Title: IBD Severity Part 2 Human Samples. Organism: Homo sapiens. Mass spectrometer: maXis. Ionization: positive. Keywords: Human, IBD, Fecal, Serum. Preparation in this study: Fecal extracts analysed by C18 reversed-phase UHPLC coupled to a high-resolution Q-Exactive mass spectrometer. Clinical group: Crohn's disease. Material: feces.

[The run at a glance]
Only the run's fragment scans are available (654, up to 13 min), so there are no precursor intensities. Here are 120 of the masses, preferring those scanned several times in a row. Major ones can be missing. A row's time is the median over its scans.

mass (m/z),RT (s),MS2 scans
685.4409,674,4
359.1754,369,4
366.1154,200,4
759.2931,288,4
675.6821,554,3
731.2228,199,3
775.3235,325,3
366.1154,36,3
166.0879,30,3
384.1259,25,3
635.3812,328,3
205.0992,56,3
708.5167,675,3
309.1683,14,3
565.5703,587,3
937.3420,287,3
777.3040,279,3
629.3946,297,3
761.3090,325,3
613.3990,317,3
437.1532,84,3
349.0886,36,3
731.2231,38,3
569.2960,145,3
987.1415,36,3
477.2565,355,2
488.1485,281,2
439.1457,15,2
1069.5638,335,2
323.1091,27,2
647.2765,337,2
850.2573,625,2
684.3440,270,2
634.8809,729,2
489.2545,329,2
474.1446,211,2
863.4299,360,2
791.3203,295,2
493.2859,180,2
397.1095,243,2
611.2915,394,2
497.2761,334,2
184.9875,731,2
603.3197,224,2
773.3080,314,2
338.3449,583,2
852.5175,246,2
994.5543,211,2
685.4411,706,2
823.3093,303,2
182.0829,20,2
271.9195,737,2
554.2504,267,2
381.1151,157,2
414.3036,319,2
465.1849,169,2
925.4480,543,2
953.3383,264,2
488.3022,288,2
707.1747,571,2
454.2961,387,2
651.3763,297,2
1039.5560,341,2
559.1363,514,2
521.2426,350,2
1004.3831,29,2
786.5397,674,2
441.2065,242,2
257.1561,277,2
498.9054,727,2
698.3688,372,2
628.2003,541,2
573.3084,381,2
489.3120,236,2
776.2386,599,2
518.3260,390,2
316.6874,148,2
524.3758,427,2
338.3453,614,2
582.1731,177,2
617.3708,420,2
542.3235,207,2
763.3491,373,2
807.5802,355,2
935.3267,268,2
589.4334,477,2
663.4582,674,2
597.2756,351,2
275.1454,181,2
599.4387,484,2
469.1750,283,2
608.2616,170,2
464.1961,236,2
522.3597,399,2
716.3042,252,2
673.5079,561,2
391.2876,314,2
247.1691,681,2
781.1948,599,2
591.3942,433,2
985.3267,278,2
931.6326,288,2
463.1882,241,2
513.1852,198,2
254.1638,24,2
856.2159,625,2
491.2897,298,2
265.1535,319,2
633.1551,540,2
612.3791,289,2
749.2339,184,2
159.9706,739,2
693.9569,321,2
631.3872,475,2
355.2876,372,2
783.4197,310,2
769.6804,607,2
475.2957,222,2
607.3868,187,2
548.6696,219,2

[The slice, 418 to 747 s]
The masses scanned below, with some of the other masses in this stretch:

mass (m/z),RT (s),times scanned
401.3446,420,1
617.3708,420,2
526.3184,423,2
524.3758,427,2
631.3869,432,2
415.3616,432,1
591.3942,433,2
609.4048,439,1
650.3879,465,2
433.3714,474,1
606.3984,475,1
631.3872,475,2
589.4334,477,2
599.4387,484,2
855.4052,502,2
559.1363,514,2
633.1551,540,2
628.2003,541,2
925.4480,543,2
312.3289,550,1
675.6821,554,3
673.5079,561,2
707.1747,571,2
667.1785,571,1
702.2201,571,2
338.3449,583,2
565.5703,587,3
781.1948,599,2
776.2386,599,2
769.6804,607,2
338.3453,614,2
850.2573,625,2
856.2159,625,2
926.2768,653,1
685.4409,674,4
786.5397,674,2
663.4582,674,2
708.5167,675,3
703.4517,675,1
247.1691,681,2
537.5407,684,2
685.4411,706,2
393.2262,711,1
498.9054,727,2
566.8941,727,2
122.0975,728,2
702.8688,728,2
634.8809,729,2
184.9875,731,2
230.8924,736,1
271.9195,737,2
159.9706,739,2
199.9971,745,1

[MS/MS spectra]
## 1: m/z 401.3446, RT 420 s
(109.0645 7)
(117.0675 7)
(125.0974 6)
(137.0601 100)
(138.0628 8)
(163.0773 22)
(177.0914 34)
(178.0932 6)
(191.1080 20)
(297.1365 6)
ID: Candidate ion formulas, none certain: C27H45O2+ 0.71. Under C27H45O2+: assigned product ions: 177.0914 C11H13O2+, 137.0601 C8H9O2+, 109.0645 C7H9O+.

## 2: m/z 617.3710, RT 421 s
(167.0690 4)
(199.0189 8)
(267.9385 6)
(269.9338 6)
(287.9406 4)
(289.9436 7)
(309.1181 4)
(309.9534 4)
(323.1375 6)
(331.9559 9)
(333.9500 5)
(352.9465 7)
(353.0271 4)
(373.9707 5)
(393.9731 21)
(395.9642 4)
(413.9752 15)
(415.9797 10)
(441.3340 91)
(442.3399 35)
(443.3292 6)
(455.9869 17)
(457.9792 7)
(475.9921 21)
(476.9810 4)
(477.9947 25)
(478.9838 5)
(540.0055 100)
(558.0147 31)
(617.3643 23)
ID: Best ion formula, uncertain: C33H54NaO9+. Much of the strong signal is not assigned to this ion.

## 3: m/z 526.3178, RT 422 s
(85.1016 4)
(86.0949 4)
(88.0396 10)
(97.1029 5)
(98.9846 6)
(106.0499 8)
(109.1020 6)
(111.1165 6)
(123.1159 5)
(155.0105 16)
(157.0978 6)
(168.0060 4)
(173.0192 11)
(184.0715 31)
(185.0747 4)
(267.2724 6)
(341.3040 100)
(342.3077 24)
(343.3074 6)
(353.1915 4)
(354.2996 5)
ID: Composition C24H49NO9P+; not identified further. Estimated probability 1.00. Likely class: Glycerophospholipids.
Fragment ions:
  m/z 354.2996 C21H40NO3+
  m/z 341.3040 C21H41O3+
  m/z 168.0060 C3H7NO5P+
  m/z 155.0105 C3H8O5P+
  m/z 123.1159 C9H15+
  m/z 111.1165 C8H15+
  m/z 109.1020 C8H13+
  m/z 106.0499 C3H8NO3+
  m/z 98.9846 H4O4P+
  m/z 88.0396 C3H6NO2+
  m/z 85.1016 C6H13+

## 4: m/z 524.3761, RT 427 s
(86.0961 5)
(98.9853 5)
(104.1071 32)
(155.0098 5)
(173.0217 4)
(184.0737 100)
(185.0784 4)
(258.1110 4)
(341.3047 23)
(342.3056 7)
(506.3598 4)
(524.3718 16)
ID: Level 3: LPC 18:0 | C26H54NO7P | [M+H]+.
Fragment ions:
  m/z 524.3718 C26H55NO7P+ precursor
  m/z 506.3598 C26H53NO6P+ (H2O lost)
  m/z 341.3047 C21H41O3+
  m/z 258.1110 C8H21NO6P+
  m/z 184.0737 C5H15NO4P+
  m/z 173.0217 C3H10O6P+
  m/z 155.0098 C3H8O5P+
  m/z 104.1071 C5H14NO+
  m/z 86.0961 C5H12N+

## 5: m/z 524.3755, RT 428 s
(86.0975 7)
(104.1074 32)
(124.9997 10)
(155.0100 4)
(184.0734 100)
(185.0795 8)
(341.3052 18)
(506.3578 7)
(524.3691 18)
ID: Lipid: LPC 18:0 (C26H54NO7P, [M+H]+).
Fragment ions:
  m/z 524.3691 C26H55NO7P+ precursor
  m/z 341.3052 C21H41O3+
  m/z 184.0734 C5H15NO4P+
  m/z 155.0100 C3H8O5P+
  m/z 124.9997 C2H6O4P+
  m/z 104.1074 C5H14NO+

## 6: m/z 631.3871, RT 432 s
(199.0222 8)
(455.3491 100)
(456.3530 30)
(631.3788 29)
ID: Ion C34H56NaO9+, likely [M+Na]+ of C34H56O9; structure open. Estimated probability 0.84.
Fragment ions:
  m/z 631.3788 C34H56NaO9+ precursor
  m/z 455.3491 C28H48NaO3+
  m/z 199.0222 C6H8NaO6+

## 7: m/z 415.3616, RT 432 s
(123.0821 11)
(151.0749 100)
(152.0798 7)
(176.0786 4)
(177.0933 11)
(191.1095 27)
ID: Candidate ion formulas, none certain: C28H47O2+ 0.20.

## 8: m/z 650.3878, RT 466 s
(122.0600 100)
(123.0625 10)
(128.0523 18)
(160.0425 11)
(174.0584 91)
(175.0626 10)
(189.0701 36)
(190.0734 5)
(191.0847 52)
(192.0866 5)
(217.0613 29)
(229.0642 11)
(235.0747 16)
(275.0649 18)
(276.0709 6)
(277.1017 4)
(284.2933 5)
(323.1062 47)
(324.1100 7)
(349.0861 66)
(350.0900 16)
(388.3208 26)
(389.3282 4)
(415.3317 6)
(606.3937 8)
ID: Best ion formula, uncertain: C34H56N3O7S+. Estimated probability 0.58.
Fragment ions:
  m/z 606.3937 C33H56N3O5S+ (CO2 lost)
  m/z 415.3317 C26H43N2O2+
  m/z 389.3282 C22H45O5+
  m/z 388.3208 C25H42NO2+
  m/z 275.0649 C17H11N2S+
  m/z 217.0613 C11H9N2O3+
  m/z 191.0847 C7H15N2O2S+
  m/z 174.0584 C7H12NO2S+
  m/z 160.0425 C6H10NO2S+
  m/z 128.0523 C6H10NS+
  m/z 122.0600 C7H8NO+

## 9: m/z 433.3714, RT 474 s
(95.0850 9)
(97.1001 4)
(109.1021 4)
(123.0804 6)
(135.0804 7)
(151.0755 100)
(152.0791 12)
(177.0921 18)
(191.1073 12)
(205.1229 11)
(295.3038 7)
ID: Ion C28H49O3+, likely [M+H]+ of C28H48O3; structure open. Estimated probability 0.91. Likely class: Prenol lipids.
Fragment ions:
  m/z 205.1229 C13H17O2+
  m/z 191.1073 C12H15O2+
  m/z 177.0921 C11H13O2+
  m/z 151.0755 C9H11O2+
  m/z 135.0804 C9H11O+
  m/z 123.0804 C8H11O+
  m/z 109.1021 C8H13+
  m/z 95.0850 C7H11+

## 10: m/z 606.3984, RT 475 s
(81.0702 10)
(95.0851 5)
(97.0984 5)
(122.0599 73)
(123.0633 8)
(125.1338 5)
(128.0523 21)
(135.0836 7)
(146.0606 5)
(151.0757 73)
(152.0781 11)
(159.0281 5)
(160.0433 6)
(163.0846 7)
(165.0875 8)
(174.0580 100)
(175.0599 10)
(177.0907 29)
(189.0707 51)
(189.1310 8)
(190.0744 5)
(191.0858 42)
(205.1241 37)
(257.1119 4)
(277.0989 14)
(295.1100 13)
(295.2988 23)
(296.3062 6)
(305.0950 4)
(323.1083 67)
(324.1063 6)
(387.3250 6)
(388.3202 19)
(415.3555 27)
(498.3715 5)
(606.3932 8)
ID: Ion C33H56N3O5S+, likely [M+H]+ of C33H55N3O5S; structure open. Estimated probability 0.87. Likely class: Carboxylic acids and derivatives.
Fragment ions:
  m/z 606.3932 C33H56N3O5S+ precursor
  m/z 415.3555 C26H45N3O+•
  m/z 388.3202 C25H42NO2+
  m/z 324.1063 C19H18NO2S+
  m/z 296.3062 C18H38N3+
  m/z 257.1119 C15H17N2S+
  m/z 189.1310 C10H21OS+
  m/z 189.0707 C15H9+
  m/z 177.0907 C11H13O2+
  m/z 174.0580 C7H12NO2S+
  m/z 165.0875 C5H13N2O4+
  m/z 160.0433 C6H10NO2S+
  m/z 159.0281 C6H7O5+
  m/z 151.0757 C9H11O2+
  m/z 146.0606 C9H8NO+
  m/z 135.0836 C6H15OS+
  m/z 128.0523 C6H10NS+
  m/z 122.0599 C7H8NO+
  m/z 95.0851 C7H11+
  m/z 81.0702 C6H9+
Chance of each structure for C33H55N3O5S [M+H]+:
  CCCCCCCCCCCCCCCCCC(=O)NC(C(=O)NCC1NC(C(=O)O)C(C)(C)S1)c1ccc(O)cc1 (in silico), p=0.14
  CCCCCCCCCCCCCCCCCC(=O)Oc1ccc(C(N)C(=O)NCC2NC(C(=O)O)C(C)(C)S2)cc1 (in silico), p=0.03
  none of these, p=0.83

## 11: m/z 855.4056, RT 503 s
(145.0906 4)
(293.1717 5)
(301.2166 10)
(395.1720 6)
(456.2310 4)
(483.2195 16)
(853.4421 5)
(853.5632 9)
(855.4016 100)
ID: Best ion formula, uncertain: C40H64NaO18+. Estimated probability 0.72.
Fragment ions:
  m/z 855.4016 C40H64NaO18+ precursor
  m/z 483.2195 C22H36NaO10+
  m/z 456.2310 C30H32O4+•
  m/z 395.1720 C20H27O8+
  m/z 301.2166 C20H29O2+
  m/z 293.1717 C15H26NaO4+

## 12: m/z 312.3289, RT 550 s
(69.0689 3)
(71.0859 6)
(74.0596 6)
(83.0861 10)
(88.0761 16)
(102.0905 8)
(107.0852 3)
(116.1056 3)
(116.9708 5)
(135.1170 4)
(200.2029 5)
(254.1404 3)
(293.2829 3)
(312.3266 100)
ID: Ion C20H42NO+, likely [M+H]+ of C20H41NO; structure open. Estimated probability 0.90. Likely class: Fatty Acyls.
Fragment ions:
  m/z 312.3266 C20H42NO+ precursor
  m/z 135.1170 C10H15+
  m/z 107.0852 C8H11+
  m/z 102.0905 C5H12NO+
  m/z 88.0761 C4H10NO+
  m/z 83.0861 C6H11+
  m/z 74.0596 C3H8NO+
  m/z 71.0859 C5H11+
Chance of each structure for C20H41NO [M+H]+:
  Icosanamide, CCCCCCCCCCCCCCCCCCCC(N)=O, p=0.50
  3,7,11,15-tetramethylhexadecanamide, CC(C)CCCC(C)CCCC(C)CCCC(C)CC(N)=O, p=0.04
  none of these, p=0.46

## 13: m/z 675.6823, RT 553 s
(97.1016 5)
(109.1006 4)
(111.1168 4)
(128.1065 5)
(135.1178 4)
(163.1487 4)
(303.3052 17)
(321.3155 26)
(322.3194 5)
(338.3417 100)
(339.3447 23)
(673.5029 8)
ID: Composition C44H87N2O2+; not identified further. Estimated probability 0.99. Likely class: Fatty Acyls.
Fragment ions:
  m/z 338.3417 C22H44NO+
  m/z 321.3155 C22H41O+
  m/z 303.3052 C22H39+
  m/z 163.1487 C12H19+
  m/z 135.1178 C10H15+
  m/z 128.1065 C7H14NO+
  m/z 111.1168 C8H15+
  m/z 109.1006 C8H13+
  m/z 97.1016 C7H13+

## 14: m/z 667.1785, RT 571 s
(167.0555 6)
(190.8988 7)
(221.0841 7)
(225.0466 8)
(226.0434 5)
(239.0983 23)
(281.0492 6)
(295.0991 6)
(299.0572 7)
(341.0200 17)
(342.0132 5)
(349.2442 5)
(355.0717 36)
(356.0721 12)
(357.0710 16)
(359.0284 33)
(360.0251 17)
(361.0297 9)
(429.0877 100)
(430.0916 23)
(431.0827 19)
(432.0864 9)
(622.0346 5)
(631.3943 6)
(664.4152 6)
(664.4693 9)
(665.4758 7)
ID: Likely siloxane background ion. Estimated probability 0.95.

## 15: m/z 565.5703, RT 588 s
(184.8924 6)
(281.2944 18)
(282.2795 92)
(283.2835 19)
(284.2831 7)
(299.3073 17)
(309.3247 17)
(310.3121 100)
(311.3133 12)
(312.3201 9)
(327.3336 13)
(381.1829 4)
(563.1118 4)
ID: Best ion formula, uncertain: C36H73N2O2+. This spectrum alone may not be enough to confirm it.

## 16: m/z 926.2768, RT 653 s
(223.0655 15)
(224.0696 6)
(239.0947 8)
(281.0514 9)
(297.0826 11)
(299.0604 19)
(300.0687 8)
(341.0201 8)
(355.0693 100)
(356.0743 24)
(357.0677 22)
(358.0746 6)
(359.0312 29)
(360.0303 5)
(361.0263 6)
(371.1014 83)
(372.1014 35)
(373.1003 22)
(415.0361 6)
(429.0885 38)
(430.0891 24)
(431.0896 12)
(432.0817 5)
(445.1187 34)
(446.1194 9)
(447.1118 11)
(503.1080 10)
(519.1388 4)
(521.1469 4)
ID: Likely siloxane background ion. Estimated probability 0.95.

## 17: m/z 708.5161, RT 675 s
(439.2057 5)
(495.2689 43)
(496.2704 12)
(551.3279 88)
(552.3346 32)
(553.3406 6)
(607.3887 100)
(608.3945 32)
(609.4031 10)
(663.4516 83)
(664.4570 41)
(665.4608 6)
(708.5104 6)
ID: Mass differences fit C2H7N to 663.4516. Candidate ion formulas, none certain: C37H76NO7P2+ 0.19.

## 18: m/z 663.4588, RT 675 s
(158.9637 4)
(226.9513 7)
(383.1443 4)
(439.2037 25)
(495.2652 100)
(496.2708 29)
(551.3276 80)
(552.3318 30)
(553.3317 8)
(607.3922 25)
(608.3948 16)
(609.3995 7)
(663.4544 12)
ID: C42H63O4P, seen as [M+H]+. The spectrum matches Tris(2,4-di-tert-butylphenyl)phosphate, CC(C)(C)c1ccc(OP(=O)(Oc2ccc(C(C)(C)C)cc2C(C)(C)C)Oc2ccc(C(C)(C)C)cc2C(C)(C)C)c(C(C)(C)C)c1 (MSI level 2).
Fragment ions:
  m/z 663.4544 C42H64O4P+ precursor
  m/z 607.3922 C38H56O4P+ (C4H8 lost)
  m/z 551.3276 C34H48O4P+
  m/z 495.2652 C30H40O4P+
  m/z 439.2037 C26H32O4P+

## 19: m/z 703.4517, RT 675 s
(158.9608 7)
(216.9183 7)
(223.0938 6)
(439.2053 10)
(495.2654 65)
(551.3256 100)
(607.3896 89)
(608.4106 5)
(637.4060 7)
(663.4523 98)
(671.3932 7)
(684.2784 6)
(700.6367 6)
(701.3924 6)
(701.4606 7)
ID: Best ion formula, uncertain: C42H65NaO5P+. Estimated probability 0.87.
Fragment ions:
  m/z 551.3256 C32H49NaO4P+
  m/z 439.2053 C26H32O4P+

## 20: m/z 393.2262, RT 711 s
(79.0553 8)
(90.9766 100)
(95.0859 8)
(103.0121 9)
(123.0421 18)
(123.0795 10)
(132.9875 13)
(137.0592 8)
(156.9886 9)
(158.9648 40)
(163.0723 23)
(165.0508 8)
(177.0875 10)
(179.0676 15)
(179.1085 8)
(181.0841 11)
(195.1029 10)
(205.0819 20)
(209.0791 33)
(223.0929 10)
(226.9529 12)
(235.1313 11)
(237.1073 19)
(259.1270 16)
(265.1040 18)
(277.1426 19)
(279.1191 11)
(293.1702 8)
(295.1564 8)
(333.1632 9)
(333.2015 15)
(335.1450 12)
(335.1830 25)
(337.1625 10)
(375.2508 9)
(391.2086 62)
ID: Mass differences fit C2H4O2 to 333.2015. By mass alone: 95.0859 C7H11+.

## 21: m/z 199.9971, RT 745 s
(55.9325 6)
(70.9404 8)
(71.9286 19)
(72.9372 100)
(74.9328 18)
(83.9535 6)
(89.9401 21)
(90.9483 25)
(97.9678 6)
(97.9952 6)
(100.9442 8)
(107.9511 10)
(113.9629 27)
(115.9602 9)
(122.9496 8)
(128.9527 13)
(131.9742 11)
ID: Likely inorganic or metal-containing ion. Estimated probability 0.80.

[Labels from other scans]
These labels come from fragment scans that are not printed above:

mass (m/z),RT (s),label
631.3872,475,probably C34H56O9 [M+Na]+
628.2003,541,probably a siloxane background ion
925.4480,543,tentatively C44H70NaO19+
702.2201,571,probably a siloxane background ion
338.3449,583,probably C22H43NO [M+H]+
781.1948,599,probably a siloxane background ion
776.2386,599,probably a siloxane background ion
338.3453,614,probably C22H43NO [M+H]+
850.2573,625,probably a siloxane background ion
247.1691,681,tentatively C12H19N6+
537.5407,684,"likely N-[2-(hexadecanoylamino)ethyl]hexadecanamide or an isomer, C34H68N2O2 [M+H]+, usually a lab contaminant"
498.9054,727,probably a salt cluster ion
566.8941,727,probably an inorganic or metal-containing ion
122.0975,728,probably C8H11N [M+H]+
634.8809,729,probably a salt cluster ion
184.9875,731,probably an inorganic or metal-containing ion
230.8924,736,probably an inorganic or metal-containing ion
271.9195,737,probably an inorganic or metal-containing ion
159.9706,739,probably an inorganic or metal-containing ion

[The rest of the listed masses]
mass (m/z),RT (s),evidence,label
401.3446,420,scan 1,unknown
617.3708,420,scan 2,tentatively C33H54NaO9+ (the spectrum may be mixed)
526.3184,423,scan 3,C24H49NO9P+
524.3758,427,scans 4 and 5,"LPC 18:0, C26H54NO7P [M+H]+"
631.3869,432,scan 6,probably C34H56O9 [M+Na]+
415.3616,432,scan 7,unknown
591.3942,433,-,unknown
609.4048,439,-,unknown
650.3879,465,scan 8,tentatively C34H56N3O7S+
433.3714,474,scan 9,probably C28H48O3 [M+H]+
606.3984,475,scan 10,probably C33H55N3O5S [M+H]+
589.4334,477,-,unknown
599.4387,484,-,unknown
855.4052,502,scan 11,tentatively C40H64NaO18+
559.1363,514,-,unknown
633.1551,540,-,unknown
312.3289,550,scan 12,probably C20H41NO [M+H]+
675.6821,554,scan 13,C44H87N2O2+
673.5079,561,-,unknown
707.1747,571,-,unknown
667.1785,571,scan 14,probably a siloxane background ion
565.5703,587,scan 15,tentatively C36H73N2O2+
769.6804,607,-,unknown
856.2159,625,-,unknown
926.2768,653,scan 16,probably a siloxane background ion
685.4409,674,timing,"probably [M+Na]+ of the molecule that gives 663.4582 (putatively Tris(2,4-di-tert-butylphenyl)phosphate), usually a lab contaminant"
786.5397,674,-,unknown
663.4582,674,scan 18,"putatively Tris(2,4-di-tert-butylphenyl)phosphate, C42H63O4P [M+H]+, usually a lab contaminant"
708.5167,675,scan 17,unknown
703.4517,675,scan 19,tentatively C42H65NaO5P+
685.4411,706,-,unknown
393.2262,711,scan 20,unknown
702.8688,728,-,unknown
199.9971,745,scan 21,probably an inorganic or metal-containing ion

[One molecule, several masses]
- At 674 s, 2 masses probably come from one molecule, putatively Tris(2,4-di-tert-butylphenyl)phosphate (C42H63O4P), usually a lab contaminant: 663.4582 [M+H]+ and 685.4409 [M+Na]+.